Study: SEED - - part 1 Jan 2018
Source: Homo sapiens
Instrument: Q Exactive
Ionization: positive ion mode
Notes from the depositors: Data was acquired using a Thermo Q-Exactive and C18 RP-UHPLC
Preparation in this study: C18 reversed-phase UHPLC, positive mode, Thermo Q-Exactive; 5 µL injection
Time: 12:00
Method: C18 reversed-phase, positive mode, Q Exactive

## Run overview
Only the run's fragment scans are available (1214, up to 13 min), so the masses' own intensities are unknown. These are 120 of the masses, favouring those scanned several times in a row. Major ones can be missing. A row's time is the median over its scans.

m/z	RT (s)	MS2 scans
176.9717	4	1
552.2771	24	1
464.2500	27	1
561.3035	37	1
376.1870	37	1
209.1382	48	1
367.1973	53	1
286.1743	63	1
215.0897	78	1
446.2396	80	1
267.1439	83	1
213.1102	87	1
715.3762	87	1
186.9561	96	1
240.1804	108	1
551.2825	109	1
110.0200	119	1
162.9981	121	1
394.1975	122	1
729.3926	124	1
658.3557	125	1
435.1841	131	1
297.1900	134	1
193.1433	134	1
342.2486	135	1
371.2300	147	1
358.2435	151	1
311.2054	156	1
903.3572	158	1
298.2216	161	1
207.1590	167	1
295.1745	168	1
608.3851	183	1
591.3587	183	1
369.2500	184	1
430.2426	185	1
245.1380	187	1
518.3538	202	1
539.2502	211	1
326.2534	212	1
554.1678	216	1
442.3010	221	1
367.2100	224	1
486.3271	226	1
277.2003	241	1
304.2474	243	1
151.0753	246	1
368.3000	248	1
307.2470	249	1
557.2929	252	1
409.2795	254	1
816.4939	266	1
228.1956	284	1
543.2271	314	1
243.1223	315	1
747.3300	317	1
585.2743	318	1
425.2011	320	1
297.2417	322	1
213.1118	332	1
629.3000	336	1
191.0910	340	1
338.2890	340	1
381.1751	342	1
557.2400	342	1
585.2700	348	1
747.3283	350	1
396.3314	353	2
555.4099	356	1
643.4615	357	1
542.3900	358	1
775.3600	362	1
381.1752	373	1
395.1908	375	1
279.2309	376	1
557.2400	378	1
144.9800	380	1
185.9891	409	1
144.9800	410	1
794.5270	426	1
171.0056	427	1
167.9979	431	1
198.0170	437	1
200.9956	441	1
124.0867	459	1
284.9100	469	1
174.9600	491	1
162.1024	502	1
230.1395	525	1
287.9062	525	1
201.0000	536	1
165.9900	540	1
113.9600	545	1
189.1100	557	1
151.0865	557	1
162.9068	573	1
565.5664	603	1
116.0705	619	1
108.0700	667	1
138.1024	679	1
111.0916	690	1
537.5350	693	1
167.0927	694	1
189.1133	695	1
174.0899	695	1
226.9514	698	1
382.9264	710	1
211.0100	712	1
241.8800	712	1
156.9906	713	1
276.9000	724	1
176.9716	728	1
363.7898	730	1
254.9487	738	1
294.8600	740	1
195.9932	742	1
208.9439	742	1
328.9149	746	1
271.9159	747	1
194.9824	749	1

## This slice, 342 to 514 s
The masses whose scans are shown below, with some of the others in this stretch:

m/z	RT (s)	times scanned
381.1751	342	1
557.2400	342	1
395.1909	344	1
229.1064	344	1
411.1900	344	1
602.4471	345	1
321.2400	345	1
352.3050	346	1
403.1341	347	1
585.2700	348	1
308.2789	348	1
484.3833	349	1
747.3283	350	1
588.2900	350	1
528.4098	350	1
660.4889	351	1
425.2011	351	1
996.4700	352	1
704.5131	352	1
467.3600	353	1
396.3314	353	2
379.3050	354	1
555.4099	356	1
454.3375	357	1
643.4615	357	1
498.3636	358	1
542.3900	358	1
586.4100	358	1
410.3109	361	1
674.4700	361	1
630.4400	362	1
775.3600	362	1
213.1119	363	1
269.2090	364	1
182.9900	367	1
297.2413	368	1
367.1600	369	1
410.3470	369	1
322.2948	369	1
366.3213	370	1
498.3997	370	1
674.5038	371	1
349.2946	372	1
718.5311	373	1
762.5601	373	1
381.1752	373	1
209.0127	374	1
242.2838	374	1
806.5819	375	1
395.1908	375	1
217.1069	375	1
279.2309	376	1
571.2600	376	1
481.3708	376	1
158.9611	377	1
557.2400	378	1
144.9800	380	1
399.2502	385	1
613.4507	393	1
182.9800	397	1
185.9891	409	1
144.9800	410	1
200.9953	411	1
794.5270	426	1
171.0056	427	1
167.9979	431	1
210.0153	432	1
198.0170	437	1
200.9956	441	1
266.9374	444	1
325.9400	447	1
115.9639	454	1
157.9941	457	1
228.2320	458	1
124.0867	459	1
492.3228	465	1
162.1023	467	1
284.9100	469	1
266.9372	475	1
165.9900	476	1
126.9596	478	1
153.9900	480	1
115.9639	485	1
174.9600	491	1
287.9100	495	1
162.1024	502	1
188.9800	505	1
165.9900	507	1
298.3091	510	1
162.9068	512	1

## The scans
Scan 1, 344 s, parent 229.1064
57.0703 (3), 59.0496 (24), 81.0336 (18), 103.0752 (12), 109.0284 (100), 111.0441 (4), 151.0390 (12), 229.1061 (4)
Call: [M+H]+ of C11H16O5, probably 5-[2-(2-methoxyethoxy)ethoxymethyl]furan-2-carbaldehyde, COCCOCCOCc1ccc(C=O)o1. (p = 0.75).
Possible structures for C11H16O5 [M+H]+ (probability): 5-[2-(2-methoxyethoxy)ethoxymethyl]furan-2-carbaldehyde, COCCOCCOCc1ccc(C=O)o1: 0.75; not listed: 0.25
Annotated peaks: 229.1061 C11H17O5+ (precursor); 151.0390 C8H7O3+; 109.0284 C6H5O2+ (loss of C5H12O3); 103.0752 C5H11O2+ (loss of C6H6O3); 81.0336 C5H5O+ (loss of C6H12O4); 59.0496 C3H7O+ (loss of C8H10O4)

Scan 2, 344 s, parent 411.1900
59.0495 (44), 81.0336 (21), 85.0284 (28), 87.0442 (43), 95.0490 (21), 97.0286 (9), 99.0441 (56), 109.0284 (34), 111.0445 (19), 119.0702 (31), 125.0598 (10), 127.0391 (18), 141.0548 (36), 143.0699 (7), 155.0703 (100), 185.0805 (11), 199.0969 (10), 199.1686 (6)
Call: Small ions: 155.0703 C8H11O3+, 141.0548 C7H9O3+, 127.0391 C6H7O3+, 125.0598 C7H9O2+, 119.0702 C5H11O3+, 111.0445 C6H7O2+, 109.0284 C6H5O2+, 99.0441 C5H7O2+, 97.0286 C5H5O2+, 95.0490 C6H7O+, 87.0442 C4H7O2+, 85.0284 C4H5O2+, 81.0336 C5H5O+, 59.0495 C3H7O+. Tentative formulas, best first: C23H27N2O5+, score 0.13.

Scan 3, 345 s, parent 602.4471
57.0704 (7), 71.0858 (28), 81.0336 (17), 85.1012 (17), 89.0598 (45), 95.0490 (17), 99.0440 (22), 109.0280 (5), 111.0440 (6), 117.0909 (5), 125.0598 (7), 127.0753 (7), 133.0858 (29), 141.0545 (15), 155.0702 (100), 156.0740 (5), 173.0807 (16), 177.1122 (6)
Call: Small ions: 155.0702 C8H11O3+, 141.0545 C7H9O3+, 133.0858 C6H13O3+, 127.0753 C7H11O2+, 125.0598 C7H9O2+, 117.0909 C6H13O2+, 111.0440 C6H7O2+, 99.0440 C5H7O2+, 95.0490 C6H7O+, 89.0598 C4H9O2+, 85.1012 C6H13+, 81.0336 C5H5O+, 71.0858 C5H11+, 57.0704 C4H9+. Commonly read as 133.0858 (polyethylene glycol unit), 89.0598 (polyethylene glycol unit), though other structures fit.

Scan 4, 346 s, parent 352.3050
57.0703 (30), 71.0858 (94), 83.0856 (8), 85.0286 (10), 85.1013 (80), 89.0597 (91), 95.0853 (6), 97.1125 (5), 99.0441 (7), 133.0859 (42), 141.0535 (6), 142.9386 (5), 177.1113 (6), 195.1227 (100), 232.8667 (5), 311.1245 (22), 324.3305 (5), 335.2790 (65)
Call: [M+NH4]+ of C18H38O5; a weak lead is 2-[2-[2-(2-decoxyethoxy)ethoxy]ethoxy]ethanol, CCCCCCCCCCOCCOCCOCCOCCO or something close to it. (p = 0.56).
Annotated peaks: 335.2790 C18H39O5+ (loss of NH3); 195.1227 C8H19O5+ (loss of C10H23N); 99.0441 C5H7O2+; 95.0853 C7H11+; 85.1013 C6H13+; 85.0286 C4H5O2+; 83.0856 C6H11+; 71.0858 C5H11+; 57.0703 C4H9+

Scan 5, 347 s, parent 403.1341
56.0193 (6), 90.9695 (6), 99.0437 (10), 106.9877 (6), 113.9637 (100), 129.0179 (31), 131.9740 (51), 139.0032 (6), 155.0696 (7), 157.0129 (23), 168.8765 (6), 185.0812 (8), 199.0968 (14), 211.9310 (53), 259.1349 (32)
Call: Probably not a sample metabolite as such: iron adduct ion, FeC16H31N2O4S+. A better scan would help confirm this. (p = 0.81)

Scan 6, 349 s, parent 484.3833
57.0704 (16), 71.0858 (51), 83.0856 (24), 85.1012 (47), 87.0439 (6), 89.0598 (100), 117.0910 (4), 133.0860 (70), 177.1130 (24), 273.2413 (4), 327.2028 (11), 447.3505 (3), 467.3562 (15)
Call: [M+NH4]+ of C24H50O8; a weak lead is CCCCCCCCCCOCCOCCOCCOCCOCCOCCOCCO or something close to it. (p = 0.66).
Annotated peaks: 467.3562 C24H51O8+ (loss of NH3); 327.2028 C14H31O8+ (loss of C10H23N); 177.1130 C8H17O4+; 133.0860 C6H13O3+; 89.0598 C4H9O2+; 87.0439 C4H7O2+; 85.1012 C6H13+; 83.0856 C6H11+; 71.0858 C5H11+; 57.0704 C4H9+

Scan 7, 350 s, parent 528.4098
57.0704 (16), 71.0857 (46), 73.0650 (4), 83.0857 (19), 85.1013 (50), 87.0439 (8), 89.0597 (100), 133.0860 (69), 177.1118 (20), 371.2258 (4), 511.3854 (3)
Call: [M+NH4]+ of C26H54O9; probably CCCCCCCCCCOCCOCCOCCOCCOCCOCCOCCOCCO or a near isomer. (p = 0.71).
Annotated peaks: 177.1118 C8H17O4+; 133.0860 C6H13O3+; 89.0597 C4H9O2+; 87.0439 C4H7O2+; 85.1013 C6H13+; 83.0857 C6H11+; 73.0650 C4H9O+; 71.0857 C5H11+; 57.0704 C4H9+

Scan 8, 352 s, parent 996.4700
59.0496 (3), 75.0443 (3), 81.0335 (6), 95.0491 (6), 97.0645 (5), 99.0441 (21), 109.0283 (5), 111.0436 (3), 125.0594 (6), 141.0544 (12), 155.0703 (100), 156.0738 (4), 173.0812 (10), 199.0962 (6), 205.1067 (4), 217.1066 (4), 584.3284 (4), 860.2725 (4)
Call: Small ions: 155.0703 C8H11O3+, 109.0283 C6H5O2+, 99.0441 C5H7O2+, 95.0491 C6H7O+, 81.0335 C5H5O+.

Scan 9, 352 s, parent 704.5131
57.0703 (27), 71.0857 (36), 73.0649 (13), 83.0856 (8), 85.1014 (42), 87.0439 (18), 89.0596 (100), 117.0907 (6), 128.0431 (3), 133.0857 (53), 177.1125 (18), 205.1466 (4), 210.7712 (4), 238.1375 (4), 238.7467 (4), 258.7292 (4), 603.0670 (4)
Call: [M+NH4]+ of C34H70O13; a weak lead is CCCCCCCCCCOCCOCCOCCOCCOCCOCCOCCOCCOCCOCCOCCOCCO or something close to it. (p = 0.57). Likely class: Organooxygen compounds.
Annotated peaks: 177.1125 C8H17O4+; 133.0857 C6H13O3+; 117.0907 C6H13O2+; 89.0596 C4H9O2+; 87.0439 C4H7O2+; 85.1014 C6H13+; 83.0856 C6H11+; 73.0649 C4H9O+; 71.0857 C5H11+; 57.0703 C4H9+

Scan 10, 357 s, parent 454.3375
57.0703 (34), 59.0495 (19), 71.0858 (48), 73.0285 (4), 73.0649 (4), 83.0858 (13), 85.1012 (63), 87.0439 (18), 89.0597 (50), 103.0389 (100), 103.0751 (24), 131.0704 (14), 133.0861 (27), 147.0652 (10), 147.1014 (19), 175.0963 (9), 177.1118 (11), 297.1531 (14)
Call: [M+NH4]+ of C22H44O8; a weak lead is CCCCCCCCCCOCCOCCOCCOCCOCCOCC(=O)O or something close to it. (p = 0.55). Likely class: Carboxylic acids and derivatives.
Annotated peaks: 297.1531 C12H25O8+ (loss of C10H23N); 177.1118 C8H17O4+; 175.0963 C8H15O4+; 147.1014 C7H15O3+; 147.0652 C6H11O4+; 133.0861 C6H13O3+; 131.0704 C6H11O3+; 103.0751 C5H11O2+; 103.0389 C4H7O3+; 89.0597 C4H9O2+; 87.0439 C4H7O2+; 85.1012 C6H13+; 83.0858 C6H11+; 71.0858 C5H11+; 59.0495 C3H7O+; 57.0703 C4H9+

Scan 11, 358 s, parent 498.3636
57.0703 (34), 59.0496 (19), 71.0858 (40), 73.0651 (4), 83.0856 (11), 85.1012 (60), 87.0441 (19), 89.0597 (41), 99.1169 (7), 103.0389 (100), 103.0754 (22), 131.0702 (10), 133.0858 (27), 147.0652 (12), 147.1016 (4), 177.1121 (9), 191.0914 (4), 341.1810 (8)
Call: [M+NH4]+ of C24H48O9; probably CCCCCCCCCCOCCOCCOCCOCCOCCOCCOCC(=O)O or a near isomer. (p = 0.70).
Annotated peaks: 341.1810 C14H29O9+ (loss of C10H23N); 191.0914 C8H15O5+; 177.1121 C8H17O4+; 147.0652 C6H11O4+; 133.0858 C6H13O3+; 131.0702 C6H11O3+; 103.0754 C5H11O2+; 103.0389 C4H7O3+; 99.1169 C7H15+; 89.0597 C4H9O2+; 87.0441 C4H7O2+; 85.1012 C6H13+; 83.0856 C6H11+; 73.0651 C4H9O+; 71.0858 C5H11+; 59.0496 C3H7O+; 57.0703 C4H9+

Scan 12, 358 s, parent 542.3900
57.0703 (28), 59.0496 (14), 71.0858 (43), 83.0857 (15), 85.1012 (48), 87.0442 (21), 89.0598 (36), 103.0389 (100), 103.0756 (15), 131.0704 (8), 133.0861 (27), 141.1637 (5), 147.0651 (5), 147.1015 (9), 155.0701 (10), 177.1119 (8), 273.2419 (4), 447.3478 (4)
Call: [M+NH4]+ of C26H52O10; a weak lead is CCCCCCCCCCOCCOCCOCCOCCOCCOCCOCCOCC(=O)O or something close to it. (p = 0.67).
Annotated peaks: 177.1119 C8H17O4+; 155.0701 C8H11O3+; 147.1015 C7H15O3+; 147.0651 C6H11O4+; 141.1637 C10H21+; 133.0861 C6H13O3+; 131.0704 C6H11O3+; 103.0756 C5H11O2+; 103.0389 C4H7O3+; 89.0598 C4H9O2+; 87.0442 C4H7O2+; 85.1012 C6H13+; 83.0857 C6H11+; 71.0858 C5H11+; 59.0496 C3H7O+; 57.0703 C4H9+

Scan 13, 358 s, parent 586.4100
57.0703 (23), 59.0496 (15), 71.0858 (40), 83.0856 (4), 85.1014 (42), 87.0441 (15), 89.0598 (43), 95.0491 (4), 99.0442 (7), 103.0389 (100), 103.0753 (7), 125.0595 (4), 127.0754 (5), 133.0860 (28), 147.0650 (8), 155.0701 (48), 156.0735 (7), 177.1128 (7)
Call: Small ions: 155.0701 C8H11O3+, 133.0860 C6H13O3+, 127.0754 C7H11O2+, 103.0753 C5H11O2+, 103.0389 C4H7O3+, 99.0442 C5H7O2+, 89.0598 C4H9O2+, 87.0441 C4H7O2+, 85.1014 C6H13+, 71.0858 C5H11+, 59.0496 C3H7O+, 57.0703 C4H9+. Commonly read as 133.0860 (polyethylene glycol unit), 89.0598 (polyethylene glycol unit), though other structures fit.

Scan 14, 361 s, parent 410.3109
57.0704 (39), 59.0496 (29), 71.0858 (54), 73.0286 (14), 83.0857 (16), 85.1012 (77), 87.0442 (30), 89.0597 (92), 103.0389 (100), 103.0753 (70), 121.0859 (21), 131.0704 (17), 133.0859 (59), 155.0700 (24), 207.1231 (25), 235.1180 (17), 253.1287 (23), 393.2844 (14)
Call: [M+NH4]+ of C20H40O7; a weak lead is 2-[2-[2-[2-(2-decoxyethoxy)ethoxy]ethoxy]ethoxy]acetic acid, CCCCCCCCCCOCCOCCOCCOCCOCC(=O)O or something close to it. (p = 0.57).
Annotated peaks: 393.2844 C20H41O7+ (loss of NH3); 253.1287 C10H21O7+ (loss of C10H23N); 207.1231 C9H19O5+; 155.0700 C8H11O3+; 133.0859 C6H13O3+; 131.0704 C6H11O3+; 121.0859 C5H13O3+; 103.0753 C5H11O2+; 103.0389 C4H7O3+; 89.0597 C4H9O2+; 87.0442 C4H7O2+; 85.1012 C6H13+; 83.0857 C6H11+; 73.0286 C3H5O2+; 71.0858 C5H11+; 59.0496 C3H7O+; 57.0704 C4H9+

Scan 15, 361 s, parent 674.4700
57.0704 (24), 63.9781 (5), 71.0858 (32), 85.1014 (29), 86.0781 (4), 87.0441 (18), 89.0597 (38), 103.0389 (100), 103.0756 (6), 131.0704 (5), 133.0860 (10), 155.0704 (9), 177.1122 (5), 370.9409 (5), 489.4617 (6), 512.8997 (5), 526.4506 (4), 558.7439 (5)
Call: [M+NH4]+ of C32H64O13; a weak lead is CCCCCCCCCCOCCOCCOCCOCCOCCOCCOCCOCCOCCOCCOCC(=O)O or something close to it. (p = 0.62).
Annotated peaks: 177.1122 C8H17O4+; 155.0704 C8H11O3+; 133.0860 C6H13O3+; 131.0704 C6H11O3+; 103.0756 C5H11O2+; 103.0389 C4H7O3+; 89.0597 C4H9O2+; 87.0441 C4H7O2+; 85.1014 C6H13+; 71.0858 C5H11+; 57.0704 C4H9+

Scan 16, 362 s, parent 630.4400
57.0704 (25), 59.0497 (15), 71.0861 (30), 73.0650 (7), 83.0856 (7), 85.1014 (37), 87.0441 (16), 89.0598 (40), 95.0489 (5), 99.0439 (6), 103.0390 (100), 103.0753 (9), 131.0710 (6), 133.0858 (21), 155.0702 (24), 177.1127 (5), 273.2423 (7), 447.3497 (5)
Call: [M+NH4]+ of C30H60O12; a weak lead is CCCCCCCCCCOCCOCCOCCOCCOCCOCCOCCOCCOCCOCC(=O)O or something close to it. (p = 0.67). Likely class: Carboxylic acids and derivatives.
Annotated peaks: 273.2423 C16H33O3+; 177.1127 C8H17O4+; 155.0702 C8H11O3+; 133.0858 C6H13O3+; 131.0710 C6H11O3+; 103.0753 C5H11O2+; 103.0390 C4H7O3+; 99.0439 C5H7O2+; 95.0489 C6H7O+; 89.0598 C4H9O2+; 87.0441 C4H7O2+; 85.1014 C6H13+; 83.0856 C6H11+; 73.0650 C4H9O+; 71.0861 C5H11+; 59.0497 C3H7O+; 57.0704 C4H9+

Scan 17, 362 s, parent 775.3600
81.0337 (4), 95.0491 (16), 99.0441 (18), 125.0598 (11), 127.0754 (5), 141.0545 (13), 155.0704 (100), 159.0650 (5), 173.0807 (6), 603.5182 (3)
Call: Small ions: 155.0704 C8H11O3+, 141.0545 C7H9O3+, 127.0754 C7H11O2+, 125.0598 C7H9O2+, 99.0441 C5H7O2+, 95.0491 C6H7O+.

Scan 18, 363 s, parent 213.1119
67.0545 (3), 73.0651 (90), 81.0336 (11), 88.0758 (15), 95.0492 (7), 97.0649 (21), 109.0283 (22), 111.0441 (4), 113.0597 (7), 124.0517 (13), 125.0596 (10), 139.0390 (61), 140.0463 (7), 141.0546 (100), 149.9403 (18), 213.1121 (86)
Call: Ion C11H17O4+, likely [M+H]+ of C11H16O4; structure open. (p = 0.85).
Annotated peaks: 213.1121 C11H17O4+ (precursor); 141.0546 C7H9O3+ (loss of C4H8O); 139.0390 C7H7O3+ (loss of C4H10O); 125.0596 C7H9O2+ (loss of C4H8O2); 124.0517 C7H8O2+•; 113.0597 C6H9O2+ (loss of C5H8O2); 109.0283 C6H5O2+ (loss of C5H12O2); 97.0649 C6H9O+ (loss of C5H8O3); 95.0492 C6H7O+ (loss of C5H10O3); 81.0336 C5H5O+ (loss of C6H12O3); 73.0651 C4H9O+ (loss of C7H8O3)

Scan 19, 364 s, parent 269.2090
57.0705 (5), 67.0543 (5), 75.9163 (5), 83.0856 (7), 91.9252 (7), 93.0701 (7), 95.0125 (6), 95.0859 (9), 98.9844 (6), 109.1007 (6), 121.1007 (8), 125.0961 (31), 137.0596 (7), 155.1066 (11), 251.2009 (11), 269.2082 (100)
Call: Ion C14H30NaO3+, likely [M+Na]+ of C14H30O3; structure open. This ion alone may not settle the call. (p = 0.72).
Annotated peaks: 269.2082 C14H30NaO3+ (precursor); 125.0961 C8H13O+; 121.1007 C9H13+; 109.1007 C8H13+; 95.0859 C7H11+; 93.0701 C7H9+; 83.0856 C6H11+; 67.0543 C5H7+; 57.0705 C4H9+

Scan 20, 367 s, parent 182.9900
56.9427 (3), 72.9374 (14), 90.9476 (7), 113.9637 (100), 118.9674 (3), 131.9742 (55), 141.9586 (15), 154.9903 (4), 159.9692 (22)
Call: Likely inorganic or metal-containing ion. (p = 0.80)

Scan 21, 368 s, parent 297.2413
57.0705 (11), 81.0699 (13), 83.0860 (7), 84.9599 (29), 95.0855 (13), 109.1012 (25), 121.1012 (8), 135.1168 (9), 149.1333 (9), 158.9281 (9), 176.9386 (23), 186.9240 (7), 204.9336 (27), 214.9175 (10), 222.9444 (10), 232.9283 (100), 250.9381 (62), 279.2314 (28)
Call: Likely inorganic or metal-containing ion. (p = 0.80)

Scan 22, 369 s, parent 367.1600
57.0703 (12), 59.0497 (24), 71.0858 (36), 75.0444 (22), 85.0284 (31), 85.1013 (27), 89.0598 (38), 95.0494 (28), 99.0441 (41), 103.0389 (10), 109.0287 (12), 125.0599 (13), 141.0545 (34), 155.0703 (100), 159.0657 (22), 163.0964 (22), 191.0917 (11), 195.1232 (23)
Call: Best ion formula, uncertain: C15H27O10+. (p = 0.56).
Annotated peaks: 195.1232 C8H19O5+ (loss of C7H8O5); 191.0917 C8H15O5+ (loss of C7H12O5); 163.0964 C7H15O4+; 159.0657 C7H11O4+; 155.0703 C8H11O3+; 141.0545 C7H9O3+; 125.0599 C7H9O2+; 109.0287 C6H5O2+; 103.0389 C4H7O3+; 99.0441 C5H7O2+; 95.0494 C6H7O+; 89.0598 C4H9O2+; 85.1013 C6H13+; 85.0284 C4H5O2+; 75.0444 C3H7O2+; 71.0858 C5H11+; 59.0497 C3H7O+; 57.0703 C4H9+

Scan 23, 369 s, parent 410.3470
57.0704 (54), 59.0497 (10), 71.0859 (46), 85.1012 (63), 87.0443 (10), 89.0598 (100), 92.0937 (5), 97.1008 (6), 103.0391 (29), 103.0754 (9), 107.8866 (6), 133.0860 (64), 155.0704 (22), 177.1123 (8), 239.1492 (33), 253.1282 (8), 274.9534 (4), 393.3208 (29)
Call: [M+NH4]+ of C21H44O6; a weak lead is 2-[2-[2-[2-(2-undecoxyethoxy)ethoxy]ethoxy]ethoxy]ethanol, CCCCCCCCCCCOCCOCCOCCOCCOCCO or something close to it. (p = 0.56). Likely class: Organooxygen compounds.
Annotated peaks: 393.3208 C21H45O6+ (loss of NH3); 239.1492 C10H23O6+ (loss of C11H25N); 155.0704 C8H11O3+; 103.0754 C5H11O2+; 103.0391 C4H7O3+; 97.1008 C7H13+; 87.0443 C4H7O2+; 85.1012 C6H13+; 71.0859 C5H11+; 59.0497 C3H7O+; 57.0704 C4H9+

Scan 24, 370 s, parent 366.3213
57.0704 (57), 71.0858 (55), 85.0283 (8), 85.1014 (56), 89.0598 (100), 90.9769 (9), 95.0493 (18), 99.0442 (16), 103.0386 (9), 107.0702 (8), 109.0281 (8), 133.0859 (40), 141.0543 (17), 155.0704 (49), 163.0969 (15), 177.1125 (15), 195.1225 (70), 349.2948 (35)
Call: [M+NH4]+ of C19H40O5; a weak lead is 2-[2-[2-(2-undecoxyethoxy)ethoxy]ethoxy]ethanol, CCCCCCCCCCCOCCOCCOCCOCCO or something close to it. (p = 0.51).
Possible structures for C19H40O5 [M+NH4]+ (probability): 2-[2-[2-(2-undecoxyethoxy)ethoxy]ethoxy]ethanol, CCCCCCCCCCCOCCOCCOCCOCCO: 0.27; 2-[2-[2-[2-(3-methyldecoxy)ethoxy]ethoxy]ethoxy]ethanol, CCCCCCCC(C)CCOCCOCCOCCOCCO: 0.06; 2-[2-[2-[2-(8-methyldecoxy)ethoxy]ethoxy]ethoxy]ethanol, CCC(C)CCCCCCCOCCOCCOCCOCCO: 0.05; not listed: 0.62
Annotated peaks: 349.2948 C19H41O5+ (loss of NH3); 195.1225 C8H19O5+ (loss of C11H25N); 163.0969 C7H15O4+; 107.0702 C4H11O3+; 103.0386 C4H7O3+; 99.0442 C5H7O2+; 95.0493 C6H7O+; 85.1014 C6H13+; 85.0283 C4H5O2+; 71.0858 C5H11+; 57.0704 C4H9+

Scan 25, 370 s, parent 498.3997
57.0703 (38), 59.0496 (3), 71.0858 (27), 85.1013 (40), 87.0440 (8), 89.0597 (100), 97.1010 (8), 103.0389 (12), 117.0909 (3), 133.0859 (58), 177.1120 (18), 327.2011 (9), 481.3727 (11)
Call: [M+NH4]+ of C25H52O8; a weak lead is CCCCCCCCCCCOCCOCCOCCOCCOCCOCCOCCO or something close to it. (p = 0.69). Likely class: Organooxygen compounds.
Annotated peaks: 481.3727 C25H53O8+ (loss of NH3); 327.2011 C14H31O8+ (loss of C11H25N); 177.1120 C8H17O4+; 133.0859 C6H13O3+; 103.0389 C4H7O3+; 97.1010 C7H13+; 89.0597 C4H9O2+; 87.0440 C4H7O2+; 85.1013 C6H13+; 71.0858 C5H11+; 57.0703 C4H9+

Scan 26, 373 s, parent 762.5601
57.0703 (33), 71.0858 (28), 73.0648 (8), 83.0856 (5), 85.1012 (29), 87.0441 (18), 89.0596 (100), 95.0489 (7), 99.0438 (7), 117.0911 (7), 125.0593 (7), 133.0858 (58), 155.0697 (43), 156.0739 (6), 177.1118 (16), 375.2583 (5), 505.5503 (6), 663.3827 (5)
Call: Ion C37H80NO14+, likely [M+NH4]+ of C37H76O14; structure open. (p = 0.84).
Possible structures for C37H76O14 [M+NH4]+ (probability): CCCCCCCCCCCOCCOCCOCCOCCOCCOCCOCCOCCOCCOCCOCCOCCOCCO: 0.48; not listed: 0.52
Annotated peaks: 177.1118 C8H17O4+; 155.0697 C8H11O3+; 133.0858 C6H13O3+; 125.0593 C7H9O2+; 117.0911 C6H13O2+; 99.0438 C5H7O2+; 95.0489 C6H7O+; 89.0596 C4H9O2+; 87.0441 C4H7O2+; 85.1012 C6H13+; 83.0856 C6H11+; 73.0648 C4H9O+; 71.0858 C5H11+; 57.0703 C4H9+

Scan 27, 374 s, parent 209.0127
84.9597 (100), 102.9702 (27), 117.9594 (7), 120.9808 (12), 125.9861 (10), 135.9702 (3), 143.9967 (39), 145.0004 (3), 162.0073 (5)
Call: Likely inorganic or metal-containing ion. (p = 0.80)

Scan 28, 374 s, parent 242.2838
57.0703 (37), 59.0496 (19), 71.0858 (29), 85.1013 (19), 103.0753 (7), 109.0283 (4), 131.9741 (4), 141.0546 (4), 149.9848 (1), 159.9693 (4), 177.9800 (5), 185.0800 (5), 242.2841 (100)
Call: The ion is C16H36N+. A better scan would help confirm this. (p = 0.96).
Annotated peaks: 242.2841 C16H36N+ (precursor); 85.1013 C6H13+ (loss of C10H23N); 71.0858 C5H11+ (loss of C11H25N); 57.0703 C4H9+ (loss of C12H27N)

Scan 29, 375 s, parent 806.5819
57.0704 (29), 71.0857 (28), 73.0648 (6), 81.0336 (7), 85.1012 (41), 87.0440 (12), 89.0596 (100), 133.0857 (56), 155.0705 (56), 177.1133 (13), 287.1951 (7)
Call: Small ions: 155.0705 C8H11O3+, 89.0596 C4H9O2+, 87.0440 C4H7O2+, 85.1012 C6H13+, 81.0336 C5H5O+, 73.0648 C4H9O+, 71.0857 C5H11+, 57.0704 C4H9+. Commonly read as 89.0596 (polyethylene glycol unit), though other structures fit.

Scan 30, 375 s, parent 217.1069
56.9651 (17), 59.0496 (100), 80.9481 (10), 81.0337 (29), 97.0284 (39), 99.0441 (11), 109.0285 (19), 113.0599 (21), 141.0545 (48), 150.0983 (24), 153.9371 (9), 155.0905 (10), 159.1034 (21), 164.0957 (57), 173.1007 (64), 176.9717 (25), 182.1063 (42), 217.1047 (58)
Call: Small ions: 141.0545 C7H9O3+, 113.0599 C6H9O2+, 99.0441 C5H7O2+, 97.0284 C5H5O2+, 81.0337 C5H5O+, 59.0496 C3H7O+.

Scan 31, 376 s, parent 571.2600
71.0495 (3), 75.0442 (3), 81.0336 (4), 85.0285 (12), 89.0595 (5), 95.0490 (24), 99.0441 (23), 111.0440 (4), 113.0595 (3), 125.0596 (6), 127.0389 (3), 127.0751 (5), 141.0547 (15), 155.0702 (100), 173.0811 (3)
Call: Best ion formula, uncertain: C24H43O15+. (p = 0.82).
Annotated peaks: 155.0702 C8H11O3+; 141.0547 C7H9O3+; 127.0751 C7H11O2+; 125.0596 C7H9O2+; 99.0441 C5H7O2+; 95.0490 C6H7O+; 89.0595 C4H9O2+; 85.0285 C4H5O2+

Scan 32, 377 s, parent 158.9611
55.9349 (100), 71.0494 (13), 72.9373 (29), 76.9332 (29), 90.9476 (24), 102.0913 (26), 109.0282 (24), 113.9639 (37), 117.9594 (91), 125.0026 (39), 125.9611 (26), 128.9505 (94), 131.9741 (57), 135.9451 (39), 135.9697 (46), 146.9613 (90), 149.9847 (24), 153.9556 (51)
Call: Likely inorganic or metal-containing ion. (p = 0.80)

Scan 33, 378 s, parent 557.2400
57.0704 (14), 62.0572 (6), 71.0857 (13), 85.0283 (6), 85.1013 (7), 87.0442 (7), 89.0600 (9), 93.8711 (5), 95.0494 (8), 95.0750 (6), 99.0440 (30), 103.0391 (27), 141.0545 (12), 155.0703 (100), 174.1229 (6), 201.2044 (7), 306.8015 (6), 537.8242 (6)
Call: Ion C23H41O15+, likely [M+H]+ of C23H40O15; structure open. (p = 0.71).
Annotated peaks: 155.0703 C8H11O3+; 141.0545 C7H9O3+; 103.0391 C4H7O3+; 99.0440 C5H7O2+; 95.0494 C6H7O+; 89.0600 C4H9O2+; 87.0442 C4H7O2+; 85.1013 C6H13+; 85.0283 C4H5O2+; 71.0857 C5H11+; 57.0704 C4H9+

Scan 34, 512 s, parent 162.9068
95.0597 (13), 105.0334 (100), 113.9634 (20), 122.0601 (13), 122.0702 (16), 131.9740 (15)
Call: Likely inorganic or metal-containing ion. A better scan would help confirm this. (p = 0.78)

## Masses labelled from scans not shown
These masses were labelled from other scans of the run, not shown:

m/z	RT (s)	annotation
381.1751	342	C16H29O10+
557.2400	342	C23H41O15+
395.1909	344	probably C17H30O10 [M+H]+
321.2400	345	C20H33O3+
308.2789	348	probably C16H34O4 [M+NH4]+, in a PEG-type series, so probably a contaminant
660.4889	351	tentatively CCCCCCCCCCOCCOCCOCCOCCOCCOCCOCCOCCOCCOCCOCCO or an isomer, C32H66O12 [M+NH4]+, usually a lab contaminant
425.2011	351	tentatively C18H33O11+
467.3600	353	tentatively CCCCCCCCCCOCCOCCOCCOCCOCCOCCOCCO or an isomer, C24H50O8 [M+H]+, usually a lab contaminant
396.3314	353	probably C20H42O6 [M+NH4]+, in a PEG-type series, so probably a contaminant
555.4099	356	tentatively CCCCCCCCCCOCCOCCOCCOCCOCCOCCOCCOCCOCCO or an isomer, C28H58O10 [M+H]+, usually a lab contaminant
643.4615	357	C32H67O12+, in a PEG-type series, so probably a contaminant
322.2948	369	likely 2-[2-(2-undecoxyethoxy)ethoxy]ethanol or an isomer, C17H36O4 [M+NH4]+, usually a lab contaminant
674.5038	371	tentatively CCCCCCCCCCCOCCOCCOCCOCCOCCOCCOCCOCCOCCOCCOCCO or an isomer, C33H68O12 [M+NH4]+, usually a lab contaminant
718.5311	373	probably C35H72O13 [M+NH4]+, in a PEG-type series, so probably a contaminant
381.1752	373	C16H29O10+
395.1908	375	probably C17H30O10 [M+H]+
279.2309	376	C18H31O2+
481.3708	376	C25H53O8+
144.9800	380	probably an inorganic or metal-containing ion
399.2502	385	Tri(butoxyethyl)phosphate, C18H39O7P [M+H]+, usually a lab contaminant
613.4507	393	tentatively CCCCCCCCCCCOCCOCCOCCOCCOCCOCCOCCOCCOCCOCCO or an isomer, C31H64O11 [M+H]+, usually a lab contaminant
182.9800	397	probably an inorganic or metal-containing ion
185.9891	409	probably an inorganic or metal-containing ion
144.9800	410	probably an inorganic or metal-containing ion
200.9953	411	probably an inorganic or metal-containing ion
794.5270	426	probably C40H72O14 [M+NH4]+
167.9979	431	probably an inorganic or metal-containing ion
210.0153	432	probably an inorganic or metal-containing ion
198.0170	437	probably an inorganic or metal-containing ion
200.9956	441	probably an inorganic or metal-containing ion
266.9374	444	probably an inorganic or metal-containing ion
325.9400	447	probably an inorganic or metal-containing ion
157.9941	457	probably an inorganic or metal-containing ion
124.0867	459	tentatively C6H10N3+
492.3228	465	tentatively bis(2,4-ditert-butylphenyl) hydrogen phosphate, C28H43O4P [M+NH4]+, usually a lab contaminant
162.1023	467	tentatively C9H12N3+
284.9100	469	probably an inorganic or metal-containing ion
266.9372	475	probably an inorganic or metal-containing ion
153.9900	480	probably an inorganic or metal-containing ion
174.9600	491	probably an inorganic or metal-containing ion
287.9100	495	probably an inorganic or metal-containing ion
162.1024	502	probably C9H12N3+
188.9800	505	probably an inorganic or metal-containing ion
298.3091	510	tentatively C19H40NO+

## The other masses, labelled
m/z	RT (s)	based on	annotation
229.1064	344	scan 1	likely 5-[2-(2-methoxyethoxy)ethoxymethyl]furan-2-carbaldehyde, C11H16O5 [M+H]+
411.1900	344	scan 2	unknown
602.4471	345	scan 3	unknown
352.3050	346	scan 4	tentatively 2-[2-[2-(2-decoxyethoxy)ethoxy]ethoxy]ethanol or an isomer, C18H38O5 [M+NH4]+, usually a lab contaminant
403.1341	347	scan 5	probably an iron adduct ion
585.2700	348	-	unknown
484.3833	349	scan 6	tentatively CCCCCCCCCCOCCOCCOCCOCCOCCOCCOCCO or an isomer, C24H50O8 [M+NH4]+, usually a lab contaminant
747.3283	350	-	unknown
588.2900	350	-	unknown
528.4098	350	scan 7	likely CCCCCCCCCCOCCOCCOCCOCCOCCOCCOCCOCCO or an isomer, C26H54O9 [M+NH4]+, usually a lab contaminant
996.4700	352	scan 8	unknown
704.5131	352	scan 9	tentatively CCCCCCCCCCOCCOCCOCCOCCOCCOCCOCCOCCOCCOCCOCCOCCO or an isomer, C34H70O13 [M+NH4]+, usually a lab contaminant
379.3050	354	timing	probably [M+H]+ of the molecule that gives 396.3314 (C20H42O6), in a PEG-type series, so probably a contaminant
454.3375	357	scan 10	tentatively CCCCCCCCCCOCCOCCOCCOCCOCCOCC(=O)O or an isomer, C22H44O8 [M+NH4]+, usually a lab contaminant
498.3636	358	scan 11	likely CCCCCCCCCCOCCOCCOCCOCCOCCOCCOCC(=O)O or an isomer, C24H48O9 [M+NH4]+, usually a lab contaminant
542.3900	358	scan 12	tentatively CCCCCCCCCCOCCOCCOCCOCCOCCOCCOCCOCC(=O)O or an isomer, C26H52O10 [M+NH4]+, usually a lab contaminant
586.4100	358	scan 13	unknown
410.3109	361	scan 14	tentatively 2-[2-[2-[2-(2-decoxyethoxy)ethoxy]ethoxy]ethoxy]acetic acid or an isomer, C20H40O7 [M+NH4]+, usually a lab contaminant
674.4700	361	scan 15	tentatively CCCCCCCCCCOCCOCCOCCOCCOCCOCCOCCOCCOCCOCCOCC(=O)O or an isomer, C32H64O13 [M+NH4]+, usually a lab contaminant
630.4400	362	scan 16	tentatively CCCCCCCCCCOCCOCCOCCOCCOCCOCCOCCOCCOCCOCC(=O)O or an isomer, C30H60O12 [M+NH4]+, usually a lab contaminant
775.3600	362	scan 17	unknown
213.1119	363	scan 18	probably C11H16O4 [M+H]+
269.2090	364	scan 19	probably C14H30O3 [M+Na]+
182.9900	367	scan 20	probably an inorganic or metal-containing ion
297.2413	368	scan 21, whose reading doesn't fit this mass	unknown
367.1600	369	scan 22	tentatively C15H27O10+
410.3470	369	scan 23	tentatively 2-[2-[2-[2-(2-undecoxyethoxy)ethoxy]ethoxy]ethoxy]ethanol or an isomer, C21H44O6 [M+NH4]+, usually a lab contaminant
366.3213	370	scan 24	tentatively 2-[2-[2-(2-undecoxyethoxy)ethoxy]ethoxy]ethanol or an isomer, C19H40O5 [M+NH4]+, usually a lab contaminant
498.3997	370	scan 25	tentatively CCCCCCCCCCCOCCOCCOCCOCCOCCOCCOCCO or an isomer, C25H52O8 [M+NH4]+, usually a lab contaminant
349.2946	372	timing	probably [M+H]+ of the molecule that gives 366.3213 (C19H40O5), usually a lab contaminant
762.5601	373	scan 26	probably C37H76O14 [M+NH4]+, in a PEG-type series, so probably a contaminant
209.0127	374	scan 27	probably an inorganic or metal-containing ion
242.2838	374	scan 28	probably C16H36N+
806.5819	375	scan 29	unknown
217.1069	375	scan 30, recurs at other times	unknown (perhaps background, or a peak's tail)
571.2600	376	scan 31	tentatively C24H43O15+
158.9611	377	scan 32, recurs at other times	probably an inorganic or metal-containing ion (perhaps background, or a peak's tail)
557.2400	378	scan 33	probably C23H40O15 [M+H]+
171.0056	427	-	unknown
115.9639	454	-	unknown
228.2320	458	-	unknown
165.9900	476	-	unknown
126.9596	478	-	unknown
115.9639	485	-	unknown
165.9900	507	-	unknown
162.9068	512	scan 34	probably an inorganic or metal-containing ion

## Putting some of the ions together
- At 353 s, 2 masses probably come from one molecule, C20H42O6, in a PEG-type series, so probably a contaminant: 396.3314 [M+NH4]+ and 379.3050 [M+H]+.
- At 370 s, 2 masses probably come from one molecule, tentatively 2-[2-[2-(2-undecoxyethoxy)ethoxy]ethoxy]ethanol or an isomer (C19H40O5), usually a lab contaminant: 366.3213 [M+NH4]+ and 349.2946 [M+H]+.